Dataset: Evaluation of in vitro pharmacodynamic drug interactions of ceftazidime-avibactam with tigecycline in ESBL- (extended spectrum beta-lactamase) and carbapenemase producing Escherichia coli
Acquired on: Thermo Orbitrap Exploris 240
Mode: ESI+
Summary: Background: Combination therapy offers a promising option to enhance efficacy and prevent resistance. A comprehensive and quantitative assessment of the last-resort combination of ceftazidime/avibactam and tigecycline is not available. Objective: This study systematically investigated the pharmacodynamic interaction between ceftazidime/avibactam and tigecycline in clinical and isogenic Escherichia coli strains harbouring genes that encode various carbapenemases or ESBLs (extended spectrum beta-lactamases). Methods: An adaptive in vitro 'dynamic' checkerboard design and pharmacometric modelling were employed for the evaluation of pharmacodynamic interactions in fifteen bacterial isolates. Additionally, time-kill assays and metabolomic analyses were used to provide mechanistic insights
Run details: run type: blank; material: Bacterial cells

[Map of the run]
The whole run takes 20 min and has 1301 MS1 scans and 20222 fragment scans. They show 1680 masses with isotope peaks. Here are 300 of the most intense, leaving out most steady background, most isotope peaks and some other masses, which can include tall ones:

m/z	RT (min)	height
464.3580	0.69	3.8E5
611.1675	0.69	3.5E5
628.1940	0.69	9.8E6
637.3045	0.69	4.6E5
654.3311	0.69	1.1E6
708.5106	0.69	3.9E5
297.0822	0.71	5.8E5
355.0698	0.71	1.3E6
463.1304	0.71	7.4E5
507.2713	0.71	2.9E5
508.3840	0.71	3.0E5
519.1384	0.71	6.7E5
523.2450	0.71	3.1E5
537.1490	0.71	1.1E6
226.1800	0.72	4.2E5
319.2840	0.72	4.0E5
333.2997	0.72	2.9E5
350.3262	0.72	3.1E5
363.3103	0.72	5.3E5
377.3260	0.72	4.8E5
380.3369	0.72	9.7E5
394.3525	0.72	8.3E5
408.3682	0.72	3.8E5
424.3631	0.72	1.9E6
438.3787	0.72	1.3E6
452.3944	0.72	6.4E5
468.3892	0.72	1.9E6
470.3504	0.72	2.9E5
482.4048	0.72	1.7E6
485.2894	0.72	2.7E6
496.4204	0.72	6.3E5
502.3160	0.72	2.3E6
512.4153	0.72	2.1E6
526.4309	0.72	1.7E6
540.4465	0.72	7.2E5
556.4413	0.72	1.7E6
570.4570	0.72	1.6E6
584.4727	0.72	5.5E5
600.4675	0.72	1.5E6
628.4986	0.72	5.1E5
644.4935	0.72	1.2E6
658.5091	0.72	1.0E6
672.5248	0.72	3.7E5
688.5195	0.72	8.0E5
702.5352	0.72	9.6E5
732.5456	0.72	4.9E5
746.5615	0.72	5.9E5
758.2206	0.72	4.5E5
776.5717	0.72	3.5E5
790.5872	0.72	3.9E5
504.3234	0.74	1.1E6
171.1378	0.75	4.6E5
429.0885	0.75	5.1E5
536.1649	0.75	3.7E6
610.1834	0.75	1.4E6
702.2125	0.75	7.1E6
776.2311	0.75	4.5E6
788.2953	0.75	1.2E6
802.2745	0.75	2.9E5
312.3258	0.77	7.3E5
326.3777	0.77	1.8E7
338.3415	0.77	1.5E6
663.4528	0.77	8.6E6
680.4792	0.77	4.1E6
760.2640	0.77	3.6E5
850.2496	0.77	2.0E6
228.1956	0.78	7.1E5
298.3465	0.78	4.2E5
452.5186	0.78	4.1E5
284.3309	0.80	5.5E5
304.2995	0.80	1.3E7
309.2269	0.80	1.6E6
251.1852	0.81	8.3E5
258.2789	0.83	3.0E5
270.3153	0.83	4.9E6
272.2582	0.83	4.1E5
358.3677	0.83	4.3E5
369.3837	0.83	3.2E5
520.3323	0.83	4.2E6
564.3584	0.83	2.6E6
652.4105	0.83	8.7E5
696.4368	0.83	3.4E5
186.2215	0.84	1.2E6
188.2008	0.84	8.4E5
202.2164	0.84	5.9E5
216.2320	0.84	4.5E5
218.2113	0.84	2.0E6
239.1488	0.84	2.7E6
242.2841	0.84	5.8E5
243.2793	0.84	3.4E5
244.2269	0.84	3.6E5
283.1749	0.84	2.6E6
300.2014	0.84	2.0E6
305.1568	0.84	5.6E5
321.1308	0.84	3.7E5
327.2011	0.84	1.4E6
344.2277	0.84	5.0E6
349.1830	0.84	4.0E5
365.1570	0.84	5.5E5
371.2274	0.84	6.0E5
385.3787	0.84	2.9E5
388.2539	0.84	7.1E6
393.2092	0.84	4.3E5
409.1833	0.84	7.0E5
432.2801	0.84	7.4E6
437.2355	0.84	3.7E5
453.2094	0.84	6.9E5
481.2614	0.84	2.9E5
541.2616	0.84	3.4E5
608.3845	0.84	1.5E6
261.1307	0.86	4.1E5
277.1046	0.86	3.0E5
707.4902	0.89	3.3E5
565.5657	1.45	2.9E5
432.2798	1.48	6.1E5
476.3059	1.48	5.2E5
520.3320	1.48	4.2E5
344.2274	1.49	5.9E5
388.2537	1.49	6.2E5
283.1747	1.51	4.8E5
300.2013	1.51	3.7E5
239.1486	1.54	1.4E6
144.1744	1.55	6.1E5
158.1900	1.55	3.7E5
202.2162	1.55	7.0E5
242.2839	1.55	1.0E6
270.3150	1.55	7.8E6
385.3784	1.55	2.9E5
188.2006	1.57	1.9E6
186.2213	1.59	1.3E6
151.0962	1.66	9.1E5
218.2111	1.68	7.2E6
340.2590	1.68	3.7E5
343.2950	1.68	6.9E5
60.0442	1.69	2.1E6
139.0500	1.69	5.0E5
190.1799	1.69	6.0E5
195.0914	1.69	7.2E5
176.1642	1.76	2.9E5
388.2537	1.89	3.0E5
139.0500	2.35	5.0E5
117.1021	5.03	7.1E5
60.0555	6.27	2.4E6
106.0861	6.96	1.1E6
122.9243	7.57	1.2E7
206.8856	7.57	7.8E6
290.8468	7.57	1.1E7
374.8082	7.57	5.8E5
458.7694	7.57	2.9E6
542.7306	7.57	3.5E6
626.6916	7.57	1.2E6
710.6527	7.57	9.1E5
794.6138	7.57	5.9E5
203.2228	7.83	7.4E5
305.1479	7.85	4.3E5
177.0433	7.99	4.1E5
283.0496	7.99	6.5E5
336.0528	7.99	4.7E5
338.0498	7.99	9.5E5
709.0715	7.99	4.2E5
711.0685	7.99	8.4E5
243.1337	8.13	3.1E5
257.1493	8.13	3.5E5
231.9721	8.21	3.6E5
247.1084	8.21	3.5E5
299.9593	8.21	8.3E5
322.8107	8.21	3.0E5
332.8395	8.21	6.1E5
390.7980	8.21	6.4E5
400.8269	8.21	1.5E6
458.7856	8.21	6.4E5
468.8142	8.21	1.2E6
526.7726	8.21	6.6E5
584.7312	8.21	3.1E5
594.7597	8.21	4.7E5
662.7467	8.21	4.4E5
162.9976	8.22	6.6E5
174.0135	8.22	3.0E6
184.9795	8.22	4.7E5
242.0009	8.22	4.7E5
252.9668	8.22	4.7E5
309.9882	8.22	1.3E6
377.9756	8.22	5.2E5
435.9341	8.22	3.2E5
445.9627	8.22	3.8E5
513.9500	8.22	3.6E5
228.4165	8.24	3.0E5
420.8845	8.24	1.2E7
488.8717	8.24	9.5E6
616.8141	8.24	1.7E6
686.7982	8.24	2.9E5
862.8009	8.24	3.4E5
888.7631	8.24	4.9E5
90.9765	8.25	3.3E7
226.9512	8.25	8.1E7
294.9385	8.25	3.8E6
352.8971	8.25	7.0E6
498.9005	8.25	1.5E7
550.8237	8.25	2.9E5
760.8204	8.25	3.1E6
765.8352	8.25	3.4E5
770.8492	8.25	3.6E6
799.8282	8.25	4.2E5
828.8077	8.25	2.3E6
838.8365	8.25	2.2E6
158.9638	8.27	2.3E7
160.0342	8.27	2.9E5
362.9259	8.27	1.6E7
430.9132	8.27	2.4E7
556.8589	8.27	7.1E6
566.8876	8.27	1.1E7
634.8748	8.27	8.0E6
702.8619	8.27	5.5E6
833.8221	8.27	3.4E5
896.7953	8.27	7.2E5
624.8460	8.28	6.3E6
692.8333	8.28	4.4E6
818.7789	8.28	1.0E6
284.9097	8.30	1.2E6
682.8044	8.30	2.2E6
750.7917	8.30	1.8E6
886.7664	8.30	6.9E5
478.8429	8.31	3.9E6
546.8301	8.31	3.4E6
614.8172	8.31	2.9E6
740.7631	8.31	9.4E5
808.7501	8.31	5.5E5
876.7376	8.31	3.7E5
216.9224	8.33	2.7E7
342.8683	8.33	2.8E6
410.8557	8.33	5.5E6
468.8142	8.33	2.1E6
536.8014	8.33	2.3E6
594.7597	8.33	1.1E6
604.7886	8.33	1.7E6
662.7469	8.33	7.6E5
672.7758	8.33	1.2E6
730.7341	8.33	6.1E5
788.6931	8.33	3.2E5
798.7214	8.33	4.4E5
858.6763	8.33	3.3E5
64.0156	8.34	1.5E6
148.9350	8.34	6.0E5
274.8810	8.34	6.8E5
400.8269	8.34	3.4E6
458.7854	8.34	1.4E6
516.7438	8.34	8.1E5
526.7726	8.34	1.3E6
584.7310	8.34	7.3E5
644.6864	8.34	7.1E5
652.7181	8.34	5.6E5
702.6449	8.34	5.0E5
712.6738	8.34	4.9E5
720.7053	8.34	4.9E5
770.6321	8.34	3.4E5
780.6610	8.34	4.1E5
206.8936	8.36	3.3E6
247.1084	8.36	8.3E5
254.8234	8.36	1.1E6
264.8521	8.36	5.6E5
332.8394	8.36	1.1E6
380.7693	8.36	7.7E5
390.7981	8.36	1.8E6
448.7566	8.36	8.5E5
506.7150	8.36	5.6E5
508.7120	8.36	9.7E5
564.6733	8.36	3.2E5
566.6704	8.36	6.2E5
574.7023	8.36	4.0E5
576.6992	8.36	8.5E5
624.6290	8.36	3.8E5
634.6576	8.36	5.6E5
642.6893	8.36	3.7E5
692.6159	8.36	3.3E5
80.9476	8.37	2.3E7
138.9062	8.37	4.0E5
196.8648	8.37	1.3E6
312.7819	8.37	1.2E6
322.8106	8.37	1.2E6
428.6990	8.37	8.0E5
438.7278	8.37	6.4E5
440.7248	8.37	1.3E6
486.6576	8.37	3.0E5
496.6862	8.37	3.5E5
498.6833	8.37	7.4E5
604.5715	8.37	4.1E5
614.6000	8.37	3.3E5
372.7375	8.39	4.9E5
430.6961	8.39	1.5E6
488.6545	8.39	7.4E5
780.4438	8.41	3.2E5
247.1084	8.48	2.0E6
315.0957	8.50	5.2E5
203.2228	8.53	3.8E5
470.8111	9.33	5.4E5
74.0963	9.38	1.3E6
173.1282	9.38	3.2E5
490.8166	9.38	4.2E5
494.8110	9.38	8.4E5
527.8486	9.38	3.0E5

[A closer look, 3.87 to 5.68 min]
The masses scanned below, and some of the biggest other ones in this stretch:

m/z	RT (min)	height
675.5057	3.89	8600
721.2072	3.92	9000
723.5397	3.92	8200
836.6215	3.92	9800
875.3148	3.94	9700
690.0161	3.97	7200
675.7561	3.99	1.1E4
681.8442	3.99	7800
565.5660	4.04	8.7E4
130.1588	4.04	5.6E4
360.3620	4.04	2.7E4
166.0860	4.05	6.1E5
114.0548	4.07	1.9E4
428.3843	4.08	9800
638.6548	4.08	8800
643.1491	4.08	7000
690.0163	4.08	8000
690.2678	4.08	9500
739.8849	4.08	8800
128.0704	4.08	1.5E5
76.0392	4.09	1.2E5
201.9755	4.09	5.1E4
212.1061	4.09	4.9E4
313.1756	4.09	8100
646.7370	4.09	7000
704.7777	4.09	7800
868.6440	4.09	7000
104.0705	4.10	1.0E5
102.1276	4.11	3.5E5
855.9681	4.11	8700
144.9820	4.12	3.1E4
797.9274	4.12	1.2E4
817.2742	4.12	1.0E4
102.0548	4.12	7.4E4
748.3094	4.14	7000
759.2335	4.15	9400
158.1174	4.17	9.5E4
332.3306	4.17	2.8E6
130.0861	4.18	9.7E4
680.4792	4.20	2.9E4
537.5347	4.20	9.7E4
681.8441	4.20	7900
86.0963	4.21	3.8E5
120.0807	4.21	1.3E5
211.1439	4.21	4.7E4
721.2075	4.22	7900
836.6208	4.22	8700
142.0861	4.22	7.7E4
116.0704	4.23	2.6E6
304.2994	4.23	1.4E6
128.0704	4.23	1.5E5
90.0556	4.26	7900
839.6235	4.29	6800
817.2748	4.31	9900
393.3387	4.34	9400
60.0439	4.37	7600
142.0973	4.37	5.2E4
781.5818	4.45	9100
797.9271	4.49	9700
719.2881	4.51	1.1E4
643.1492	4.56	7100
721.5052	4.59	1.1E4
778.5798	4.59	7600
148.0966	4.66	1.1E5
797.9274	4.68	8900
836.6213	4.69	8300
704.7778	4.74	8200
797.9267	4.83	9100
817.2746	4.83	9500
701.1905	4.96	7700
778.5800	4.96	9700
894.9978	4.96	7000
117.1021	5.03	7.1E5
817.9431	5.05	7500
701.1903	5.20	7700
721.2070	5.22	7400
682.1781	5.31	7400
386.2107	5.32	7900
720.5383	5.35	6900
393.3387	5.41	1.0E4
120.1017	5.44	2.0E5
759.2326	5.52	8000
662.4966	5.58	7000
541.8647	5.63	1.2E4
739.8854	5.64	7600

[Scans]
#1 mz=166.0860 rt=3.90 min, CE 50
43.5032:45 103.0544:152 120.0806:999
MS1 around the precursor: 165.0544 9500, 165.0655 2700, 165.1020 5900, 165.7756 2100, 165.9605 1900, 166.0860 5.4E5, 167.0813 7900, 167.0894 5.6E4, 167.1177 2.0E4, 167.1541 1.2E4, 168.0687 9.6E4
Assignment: Ion C9H12NO2+, likely [M+H]+ of C9H11NO2; structure open. A better scan would help confirm this.
Structure candidates for C9H11NO2 [M+H]+, most likely first:
- Phenylalanine, NC(Cc1ccccc1)C(=O)O: 0.23
- other: 0.77
Peak formulas, by exact mass:
- m/z 103.0544 C8H7+ (loss of CH5NO2)
- m/z 120.0806 C8H10N+ (loss of CH2O2)

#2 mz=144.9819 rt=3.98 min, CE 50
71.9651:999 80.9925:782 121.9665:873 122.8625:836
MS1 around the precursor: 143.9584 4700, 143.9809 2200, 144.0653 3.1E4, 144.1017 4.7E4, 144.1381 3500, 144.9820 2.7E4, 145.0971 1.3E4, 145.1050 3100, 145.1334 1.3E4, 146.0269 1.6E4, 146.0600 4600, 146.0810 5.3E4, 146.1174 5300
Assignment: Likely inorganic or metal-containing ion. The spectrum may be mixed.

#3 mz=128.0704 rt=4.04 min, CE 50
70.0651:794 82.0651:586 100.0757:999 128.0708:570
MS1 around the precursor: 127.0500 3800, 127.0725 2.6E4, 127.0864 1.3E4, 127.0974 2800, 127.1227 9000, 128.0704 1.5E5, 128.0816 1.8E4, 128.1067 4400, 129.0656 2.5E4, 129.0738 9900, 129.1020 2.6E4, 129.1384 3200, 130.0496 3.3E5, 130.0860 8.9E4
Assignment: Composition C6H10NO2+; not identified further.
Structure candidates for C6H9NO2 [M+H]+, most likely first:
- 5,6,7,7a-tetrahydro-3H-pyrrolo[1,2-c][1,3]oxazol-1-one, O=C1OCN2CCCC12: 0.21
- other: 0.79
Peak formulas, by exact mass:
- m/z 70.0651 C4H8N+ (loss of C2H2O2)
- m/z 82.0651 C5H8N+ (loss of CH2O2)
- m/z 100.0757 C5H10NO+ (loss of CO)
- m/z 128.0708 precursor

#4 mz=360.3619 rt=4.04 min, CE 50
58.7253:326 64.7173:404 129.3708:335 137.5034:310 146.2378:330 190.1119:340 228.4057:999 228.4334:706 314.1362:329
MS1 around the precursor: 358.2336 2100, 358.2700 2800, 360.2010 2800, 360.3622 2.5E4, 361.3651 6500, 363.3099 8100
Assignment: Composition C25H46N+; not identified further. A better scan would help confirm this. Much of the strong signal is not assigned to this ion.

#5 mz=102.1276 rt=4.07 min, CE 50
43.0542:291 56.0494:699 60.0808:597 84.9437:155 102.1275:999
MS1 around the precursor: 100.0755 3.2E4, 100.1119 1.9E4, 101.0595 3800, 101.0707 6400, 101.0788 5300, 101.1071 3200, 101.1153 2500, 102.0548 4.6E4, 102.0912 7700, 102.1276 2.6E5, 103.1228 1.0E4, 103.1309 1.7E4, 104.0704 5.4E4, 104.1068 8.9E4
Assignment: Composition C6H16N+; not identified further.
Peak formulas, by exact mass:
- m/z 43.0542 C3H7+ (loss of C3H9N)
- m/z 60.0808 C3H10N+ (loss of C3H6)
- m/z 102.1275 precursor

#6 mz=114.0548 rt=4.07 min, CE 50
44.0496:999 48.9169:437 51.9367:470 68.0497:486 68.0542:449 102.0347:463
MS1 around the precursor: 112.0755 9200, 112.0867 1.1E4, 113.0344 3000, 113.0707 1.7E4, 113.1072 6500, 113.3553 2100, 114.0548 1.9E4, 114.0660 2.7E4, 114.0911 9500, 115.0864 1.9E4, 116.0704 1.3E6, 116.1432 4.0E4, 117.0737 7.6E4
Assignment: Ion C5H8NO2+, likely [M+H]+ of C5H7NO2; structure open. The spectrum may be mixed.

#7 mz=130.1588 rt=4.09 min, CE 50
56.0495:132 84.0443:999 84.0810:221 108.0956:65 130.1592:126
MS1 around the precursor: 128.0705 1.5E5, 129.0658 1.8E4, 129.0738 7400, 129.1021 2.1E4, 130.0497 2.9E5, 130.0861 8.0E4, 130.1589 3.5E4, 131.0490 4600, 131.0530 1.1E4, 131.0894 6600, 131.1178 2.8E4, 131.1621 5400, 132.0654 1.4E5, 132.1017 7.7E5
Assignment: Tentative composition C8H20N+. Much of the strong signal is not assigned to this ion. The spectrum may be mixed.

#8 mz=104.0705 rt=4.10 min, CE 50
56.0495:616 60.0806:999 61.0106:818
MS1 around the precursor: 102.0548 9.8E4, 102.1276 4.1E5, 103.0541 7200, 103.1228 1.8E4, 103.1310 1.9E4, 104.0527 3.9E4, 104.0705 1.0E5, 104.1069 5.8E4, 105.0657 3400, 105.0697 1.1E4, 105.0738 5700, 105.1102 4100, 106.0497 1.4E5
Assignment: Ion C4H10NO2+, likely [M+H]+ of C4H9NO2; structure open.
Peak formulas, by exact mass:
- m/z 56.0495 C3H6N+ (loss of CH4O2)
- m/z 60.0806 C3H10N+ (loss of CO2)

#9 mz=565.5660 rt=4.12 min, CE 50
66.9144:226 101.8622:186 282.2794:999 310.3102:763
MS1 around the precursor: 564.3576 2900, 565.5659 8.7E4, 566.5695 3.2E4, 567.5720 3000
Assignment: Composition C36H73N2O2+; not identified further.
Structure candidates for C36H72N2O2 [M+H]+, most likely first:
- N-[2-(hexadecanoylamino)ethyl]octadecanamide, CCCCCCCCCCCCCCCCCC(=O)NCCNC(=O)CCCCCCCCCCCCCCC: 0.18
- N-[4-(hexadecanoylamino)butyl]hexadecanamide, CCCCCCCCCCCCCCCC(=O)NCCCCNC(=O)CCCCCCCCCCCCCCC: 0.03
- other: 0.79
Peak formulas, by exact mass:
- m/z 282.2794 C18H36NO+
- m/z 310.3102 C20H40NO+

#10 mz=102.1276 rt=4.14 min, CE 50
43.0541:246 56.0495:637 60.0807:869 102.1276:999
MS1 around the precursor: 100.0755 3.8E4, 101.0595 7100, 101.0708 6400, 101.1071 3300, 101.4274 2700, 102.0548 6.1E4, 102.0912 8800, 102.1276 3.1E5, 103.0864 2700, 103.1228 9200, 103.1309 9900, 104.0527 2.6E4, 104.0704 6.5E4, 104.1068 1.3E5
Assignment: Composition C6H16N+; not identified further.
Peak formulas, by exact mass:
- m/z 43.0541 C3H7+ (loss of C3H9N)
- m/z 60.0807 C3H10N+ (loss of C3H6)
- m/z 102.1276 precursor

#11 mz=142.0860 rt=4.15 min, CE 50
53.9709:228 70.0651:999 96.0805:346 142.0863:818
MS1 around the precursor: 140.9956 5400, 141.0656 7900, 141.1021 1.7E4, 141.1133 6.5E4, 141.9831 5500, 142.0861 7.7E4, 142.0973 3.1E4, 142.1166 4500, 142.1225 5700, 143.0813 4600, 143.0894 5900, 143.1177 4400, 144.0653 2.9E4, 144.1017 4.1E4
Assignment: Composition C7H12NO2+; not identified further.
Peak formulas, by exact mass:
- m/z 70.0651 C4H8N+ (loss of C3H4O2)
- m/z 96.0805 C6H10N+ (loss of CH2O2)
- m/z 142.0863 precursor

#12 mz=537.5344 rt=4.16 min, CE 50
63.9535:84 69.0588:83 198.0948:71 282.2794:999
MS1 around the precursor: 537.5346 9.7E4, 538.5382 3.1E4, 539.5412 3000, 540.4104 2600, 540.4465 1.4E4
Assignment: Composition C34H69N2O2+; not identified further.
Structure candidates for C34H68N2O2 [M+H]+, most likely first:
- N-[2-(hexadecanoylamino)ethyl]hexadecanamide, CCCCCCCCCCCCCCCC(=O)NCCNC(=O)CCCCCCCCCCCCCCC: 0.34
- CCCCCCCCCCC(=O)N(CCC(C)C)CCN(CCC(C)C)C(=O)CCCCCCCCCC: 0.04
- other: 0.62
Peak formulas, by exact mass:
- m/z 282.2794 C18H36NO+

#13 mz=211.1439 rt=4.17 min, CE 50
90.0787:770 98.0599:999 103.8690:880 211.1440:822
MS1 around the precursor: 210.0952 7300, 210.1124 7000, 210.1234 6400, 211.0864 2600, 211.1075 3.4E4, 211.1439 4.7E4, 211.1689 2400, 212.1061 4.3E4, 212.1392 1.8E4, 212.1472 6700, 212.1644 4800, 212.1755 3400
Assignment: Composition C11H19N2O2+; not identified further.
Peak formulas, by exact mass:
- m/z 98.0599 C5H8NO+ (loss of C6H11NO)
- m/z 211.1440 precursor

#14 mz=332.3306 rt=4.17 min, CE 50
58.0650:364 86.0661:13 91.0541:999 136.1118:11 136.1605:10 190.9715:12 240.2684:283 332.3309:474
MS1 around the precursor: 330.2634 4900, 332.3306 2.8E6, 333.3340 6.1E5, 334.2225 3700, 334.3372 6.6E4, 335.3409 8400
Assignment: Composition C23H42N+; not identified further.
Peak formulas, by exact mass:
- m/z 58.0650 C3H8N+
- m/z 91.0541 C7H7+
- m/z 240.2684 C16H34N+ (loss of C7H8)
- m/z 332.3309 precursor

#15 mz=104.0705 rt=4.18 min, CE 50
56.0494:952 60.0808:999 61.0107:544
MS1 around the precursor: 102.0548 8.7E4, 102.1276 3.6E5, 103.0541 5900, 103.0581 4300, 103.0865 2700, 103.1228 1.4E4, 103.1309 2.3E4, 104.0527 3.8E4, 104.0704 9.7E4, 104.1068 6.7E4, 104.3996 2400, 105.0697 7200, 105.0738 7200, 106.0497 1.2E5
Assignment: Ion C4H10NO2+, likely [M+H]+ of C4H9NO2; structure open.
Peak formulas, by exact mass:
- m/z 56.0494 C3H6N+ (loss of CH4O2)
- m/z 60.0808 C3H10N+ (loss of CO2)

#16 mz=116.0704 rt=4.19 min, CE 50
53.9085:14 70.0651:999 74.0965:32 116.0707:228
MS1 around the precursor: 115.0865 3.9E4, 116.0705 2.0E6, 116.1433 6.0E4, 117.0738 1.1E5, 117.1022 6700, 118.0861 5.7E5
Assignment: Composition C5H10NO2+; not identified further. Likely class: Carboxylic acids and derivatives.
Structure candidates for C5H9NO2 [M+H]+, most likely first:
- Proline, O=C(O)C1CCCN1: 0.26
- other: 0.74
Peak formulas, by exact mass:
- m/z 70.0651 C4H8N+ (loss of CH2O2)
- m/z 116.0707 precursor

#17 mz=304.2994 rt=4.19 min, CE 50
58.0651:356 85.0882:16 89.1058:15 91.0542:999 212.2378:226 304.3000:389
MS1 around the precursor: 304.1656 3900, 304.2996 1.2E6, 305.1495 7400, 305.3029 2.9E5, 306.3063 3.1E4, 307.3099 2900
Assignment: Composition C21H38N+; not identified further.
Peak formulas, by exact mass:
- m/z 58.0651 C3H8N+
- m/z 91.0542 C7H7+
- m/z 212.2378 C14H30N+ (loss of C7H8)
- m/z 304.3000 precursor

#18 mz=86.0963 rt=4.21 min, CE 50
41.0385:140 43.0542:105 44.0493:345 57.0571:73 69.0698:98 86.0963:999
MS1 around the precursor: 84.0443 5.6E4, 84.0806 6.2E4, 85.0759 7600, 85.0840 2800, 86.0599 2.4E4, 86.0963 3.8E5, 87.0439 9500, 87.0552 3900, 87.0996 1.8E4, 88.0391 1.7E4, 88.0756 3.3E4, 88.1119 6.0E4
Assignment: Composition C5H12N+; not identified further. May be an in-source fragment.
Peak formulas, by exact mass:
- m/z 41.0385 C3H5+ (loss of C2H7N)
- m/z 43.0542 C3H7+ (loss of C2H5N)
- m/z 44.0493 C2H6N+ (loss of C3H6)
- m/z 69.0698 C5H9+ (loss of NH3)
- m/z 86.0963 precursor

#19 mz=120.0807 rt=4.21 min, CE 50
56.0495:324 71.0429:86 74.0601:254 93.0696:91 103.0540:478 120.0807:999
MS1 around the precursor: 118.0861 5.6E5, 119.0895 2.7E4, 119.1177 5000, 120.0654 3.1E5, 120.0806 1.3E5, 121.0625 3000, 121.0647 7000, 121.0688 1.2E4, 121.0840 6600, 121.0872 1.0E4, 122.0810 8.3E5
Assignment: Composition C8H10N+; not identified further.
Peak formulas, by exact mass:
- m/z 56.0495 C3H6N+ (loss of C5H4)
- m/z 93.0696 C7H9+ (loss of HCN)
- m/z 103.0540 C8H7+ (loss of NH3)
- m/z 120.0807 precursor

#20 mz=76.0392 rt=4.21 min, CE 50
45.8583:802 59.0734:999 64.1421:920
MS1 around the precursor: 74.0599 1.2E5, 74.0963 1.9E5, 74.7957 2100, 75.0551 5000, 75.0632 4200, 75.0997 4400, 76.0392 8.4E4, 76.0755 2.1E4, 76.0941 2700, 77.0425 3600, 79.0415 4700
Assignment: Composition C2H6NO2+; not identified further. A better scan would help confirm this. Much of the strong signal is not assigned to this ion.

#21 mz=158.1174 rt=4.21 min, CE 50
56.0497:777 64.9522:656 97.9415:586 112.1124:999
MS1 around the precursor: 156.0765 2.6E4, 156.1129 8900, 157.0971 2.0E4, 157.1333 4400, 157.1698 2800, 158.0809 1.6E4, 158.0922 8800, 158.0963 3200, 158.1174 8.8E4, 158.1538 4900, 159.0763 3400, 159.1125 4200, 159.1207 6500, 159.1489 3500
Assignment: Composition C8H16NO2+; not identified further.
Peak formulas, by exact mass:
- m/z 56.0497 C3H6N+ (loss of C5H10O2)
- m/z 112.1124 C7H14N+ (loss of CH2O2)

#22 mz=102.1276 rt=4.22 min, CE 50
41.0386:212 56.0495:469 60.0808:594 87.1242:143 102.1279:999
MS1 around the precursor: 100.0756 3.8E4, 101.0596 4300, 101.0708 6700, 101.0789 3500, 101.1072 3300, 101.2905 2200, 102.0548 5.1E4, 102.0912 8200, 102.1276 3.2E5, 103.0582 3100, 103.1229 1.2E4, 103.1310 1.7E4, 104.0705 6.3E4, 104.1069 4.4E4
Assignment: Composition C6H16N+; not identified further.
Peak formulas, by exact mass:
- m/z 41.0386 C3H5+
- m/z 60.0808 C3H10N+ (loss of C3H6)
- m/z 102.1279 precursor

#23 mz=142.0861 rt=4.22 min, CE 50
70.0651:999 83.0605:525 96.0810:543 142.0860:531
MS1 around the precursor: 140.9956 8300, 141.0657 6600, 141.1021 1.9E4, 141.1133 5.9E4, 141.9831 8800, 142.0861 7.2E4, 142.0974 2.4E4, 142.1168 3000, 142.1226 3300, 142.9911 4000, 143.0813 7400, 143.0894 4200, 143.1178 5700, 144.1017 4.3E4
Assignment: Composition C7H12NO2+; not identified further.
Peak formulas, by exact mass:
- m/z 70.0651 C4H8N+ (loss of C3H4O2)
- m/z 96.0810 C6H10N+ (loss of CH2O2)
- m/z 142.0860 precursor

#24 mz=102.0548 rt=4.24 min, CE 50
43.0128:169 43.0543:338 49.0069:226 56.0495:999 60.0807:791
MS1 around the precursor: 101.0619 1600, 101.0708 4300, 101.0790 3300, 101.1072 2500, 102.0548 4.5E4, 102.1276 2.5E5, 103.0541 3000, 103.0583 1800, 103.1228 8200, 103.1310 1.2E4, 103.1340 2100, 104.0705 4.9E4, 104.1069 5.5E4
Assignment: Ion C4H8NO2+, likely [M+H]+ of C4H7NO2; structure open. The spectrum may be mixed.
Peak formulas, by exact mass:
- m/z 43.0543 C3H7+ (loss of CHNO2)
- m/z 49.0069 C4H+ (loss of 2 H2O + NH3)
- m/z 56.0495 C3H6N+ (loss of CH2O2)

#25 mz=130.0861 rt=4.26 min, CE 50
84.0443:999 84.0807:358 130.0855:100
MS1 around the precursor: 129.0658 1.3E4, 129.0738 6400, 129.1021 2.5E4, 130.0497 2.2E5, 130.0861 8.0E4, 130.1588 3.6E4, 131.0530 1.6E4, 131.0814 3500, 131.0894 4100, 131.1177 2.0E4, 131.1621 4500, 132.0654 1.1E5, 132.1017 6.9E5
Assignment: Ion C6H12NO2+, likely [M+H]+ of C6H11NO2; structure open.
Structure candidates for C6H11NO2 [M+H]+, most likely first:
- Pipecolic acid, O=C(O)C1CCCCN1: 0.13
- other: 0.87
Peak formulas, by exact mass:
- m/z 84.0443 C4H6NO+ (loss of C2H6O)
- m/z 84.0807 C5H10N+ (loss of CH2O2)
- m/z 130.0855 precursor

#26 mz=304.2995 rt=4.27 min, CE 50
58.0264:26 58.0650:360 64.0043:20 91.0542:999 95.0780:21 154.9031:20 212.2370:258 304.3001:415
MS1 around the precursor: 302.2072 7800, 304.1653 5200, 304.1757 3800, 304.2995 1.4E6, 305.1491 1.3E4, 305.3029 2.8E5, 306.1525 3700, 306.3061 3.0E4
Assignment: Composition C21H38N+; not identified further.
Peak formulas, by exact mass:
- m/z 58.0650 C3H8N+
- m/z 91.0542 C7H7+
- m/z 212.2370 C14H30N+ (loss of C7H8)
- m/z 304.3001 precursor

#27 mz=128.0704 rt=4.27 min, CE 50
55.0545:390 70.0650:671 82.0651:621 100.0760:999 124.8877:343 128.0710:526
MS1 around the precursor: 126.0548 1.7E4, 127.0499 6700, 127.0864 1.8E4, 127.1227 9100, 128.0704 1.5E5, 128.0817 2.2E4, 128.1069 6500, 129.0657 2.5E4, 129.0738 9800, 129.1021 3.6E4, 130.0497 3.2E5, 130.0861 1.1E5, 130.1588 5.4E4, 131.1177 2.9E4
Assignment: Ion C6H10NO2+, likely [M+H]+ of C6H9NO2; structure open.
Peak formulas, by exact mass:
- m/z 55.0545 C4H7+ (loss of C2H3NO2)
- m/z 70.0650 C4H8N+ (loss of C2H2O2)
- m/z 82.0651 C5H8N+ (loss of CH2O2)
- m/z 100.0760 C5H10NO+ (loss of CO)
- m/z 128.0710 precursor

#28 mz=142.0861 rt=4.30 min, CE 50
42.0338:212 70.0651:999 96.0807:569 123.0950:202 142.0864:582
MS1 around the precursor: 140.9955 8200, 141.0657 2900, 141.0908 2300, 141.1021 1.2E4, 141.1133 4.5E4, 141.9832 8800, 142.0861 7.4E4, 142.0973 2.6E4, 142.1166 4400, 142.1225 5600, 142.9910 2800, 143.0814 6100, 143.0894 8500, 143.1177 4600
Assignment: Composition C7H12NO2+; not identified further.
Peak formulas, by exact mass:
- m/z 42.0338 C2H4N+ (loss of C5H8O2)
- m/z 70.0651 C4H8N+ (loss of C3H4O2)
- m/z 96.0807 C6H10N+ (loss of CH2O2)
- m/z 142.0864 precursor

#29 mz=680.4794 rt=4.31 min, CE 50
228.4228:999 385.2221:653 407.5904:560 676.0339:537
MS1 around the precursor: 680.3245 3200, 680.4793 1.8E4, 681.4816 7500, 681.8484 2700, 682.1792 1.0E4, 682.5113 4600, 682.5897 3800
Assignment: Tentative composition C42H67NO4P+. Another ion of the same compound would help confirm this. Much of the strong signal is not assigned to this ion.

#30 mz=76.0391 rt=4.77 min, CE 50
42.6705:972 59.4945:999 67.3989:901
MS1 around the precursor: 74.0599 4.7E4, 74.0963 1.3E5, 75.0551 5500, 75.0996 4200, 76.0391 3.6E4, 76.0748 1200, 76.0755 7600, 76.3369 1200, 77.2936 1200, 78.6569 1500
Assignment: Tentative composition C2H6NO2+. A better scan would help confirm this. Much of the strong signal is not assigned to this ion.

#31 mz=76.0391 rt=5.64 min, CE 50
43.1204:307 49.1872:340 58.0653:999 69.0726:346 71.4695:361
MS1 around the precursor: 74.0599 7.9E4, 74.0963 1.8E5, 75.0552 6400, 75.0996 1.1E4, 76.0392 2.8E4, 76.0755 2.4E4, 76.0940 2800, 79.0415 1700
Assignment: Tentative composition C2H6NO2+. A better scan would help confirm this. Much of the strong signal is not assigned to this ion.

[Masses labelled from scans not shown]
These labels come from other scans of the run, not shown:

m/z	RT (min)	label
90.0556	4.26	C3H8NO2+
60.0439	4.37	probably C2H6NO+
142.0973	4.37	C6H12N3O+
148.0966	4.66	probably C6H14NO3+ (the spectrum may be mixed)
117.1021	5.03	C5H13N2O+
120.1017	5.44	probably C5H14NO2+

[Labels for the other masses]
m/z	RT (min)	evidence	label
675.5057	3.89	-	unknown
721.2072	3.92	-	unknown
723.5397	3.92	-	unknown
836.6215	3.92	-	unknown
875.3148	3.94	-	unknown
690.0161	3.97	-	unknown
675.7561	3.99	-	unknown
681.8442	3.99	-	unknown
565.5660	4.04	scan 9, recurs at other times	C36H73N2O2+ (perhaps background, or a peak's tail)
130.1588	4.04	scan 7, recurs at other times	tentatively C8H20N+ (the spectrum may be mixed) (perhaps background, or a peak's tail)
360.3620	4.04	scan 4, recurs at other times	probably C25H46N+ (the spectrum may be mixed) (perhaps background, or a peak's tail)
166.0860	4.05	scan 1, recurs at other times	probably C9H11NO2 [M+H]+ (perhaps background, or a peak's tail)
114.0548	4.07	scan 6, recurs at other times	probably C5H7NO2 [M+H]+ (the spectrum may be mixed) (perhaps background, or a peak's tail)
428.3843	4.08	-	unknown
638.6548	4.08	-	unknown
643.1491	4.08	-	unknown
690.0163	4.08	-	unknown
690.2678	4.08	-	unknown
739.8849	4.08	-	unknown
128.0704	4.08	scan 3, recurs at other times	C6H10NO2+ (perhaps background, or a peak's tail)
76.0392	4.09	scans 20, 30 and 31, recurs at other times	probably C2H6NO2+ (the spectrum may be mixed) (perhaps background, or a peak's tail)
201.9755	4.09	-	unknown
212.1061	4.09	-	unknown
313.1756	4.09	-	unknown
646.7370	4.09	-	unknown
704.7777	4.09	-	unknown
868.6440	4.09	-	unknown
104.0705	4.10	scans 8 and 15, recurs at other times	probably C4H9NO2 [M+H]+ (perhaps background, or a peak's tail)
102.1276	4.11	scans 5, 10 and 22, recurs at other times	C6H16N+ (perhaps background, or a peak's tail)
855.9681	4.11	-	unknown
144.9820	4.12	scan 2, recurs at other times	probably an inorganic or metal-containing ion (perhaps background, or a peak's tail)
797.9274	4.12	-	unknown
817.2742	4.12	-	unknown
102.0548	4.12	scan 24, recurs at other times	probably C4H7NO2 [M+H]+ (the spectrum may be mixed) (perhaps background, or a peak's tail)
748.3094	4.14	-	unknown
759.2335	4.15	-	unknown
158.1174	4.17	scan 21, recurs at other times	C8H16NO2+ (perhaps background, or a peak's tail)
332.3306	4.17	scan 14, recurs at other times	C23H42N+ (perhaps background, or a peak's tail)
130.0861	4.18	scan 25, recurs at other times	probably C6H11NO2 [M+H]+ (perhaps background, or a peak's tail)
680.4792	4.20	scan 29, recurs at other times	tentatively C42H67NO4P+ (the spectrum may be mixed) (perhaps background, or a peak's tail)
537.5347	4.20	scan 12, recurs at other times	C34H69N2O2+ (perhaps background, or a peak's tail)
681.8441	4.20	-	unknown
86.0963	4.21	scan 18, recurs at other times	C5H12N+ (perhaps background, or a peak's tail)
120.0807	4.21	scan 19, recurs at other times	C8H10N+ (perhaps background, or a peak's tail)
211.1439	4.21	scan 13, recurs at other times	C11H19N2O2+ (perhaps background, or a peak's tail)
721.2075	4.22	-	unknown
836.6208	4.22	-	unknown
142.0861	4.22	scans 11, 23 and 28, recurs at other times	C7H12NO2+ (perhaps background, or a peak's tail)
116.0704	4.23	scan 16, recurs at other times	C5H10NO2+ (perhaps background, or a peak's tail)
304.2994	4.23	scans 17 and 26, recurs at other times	C21H38N+ (perhaps background, or a peak's tail)
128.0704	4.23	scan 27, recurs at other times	probably C6H9NO2 [M+H]+ (perhaps background, or a peak's tail)
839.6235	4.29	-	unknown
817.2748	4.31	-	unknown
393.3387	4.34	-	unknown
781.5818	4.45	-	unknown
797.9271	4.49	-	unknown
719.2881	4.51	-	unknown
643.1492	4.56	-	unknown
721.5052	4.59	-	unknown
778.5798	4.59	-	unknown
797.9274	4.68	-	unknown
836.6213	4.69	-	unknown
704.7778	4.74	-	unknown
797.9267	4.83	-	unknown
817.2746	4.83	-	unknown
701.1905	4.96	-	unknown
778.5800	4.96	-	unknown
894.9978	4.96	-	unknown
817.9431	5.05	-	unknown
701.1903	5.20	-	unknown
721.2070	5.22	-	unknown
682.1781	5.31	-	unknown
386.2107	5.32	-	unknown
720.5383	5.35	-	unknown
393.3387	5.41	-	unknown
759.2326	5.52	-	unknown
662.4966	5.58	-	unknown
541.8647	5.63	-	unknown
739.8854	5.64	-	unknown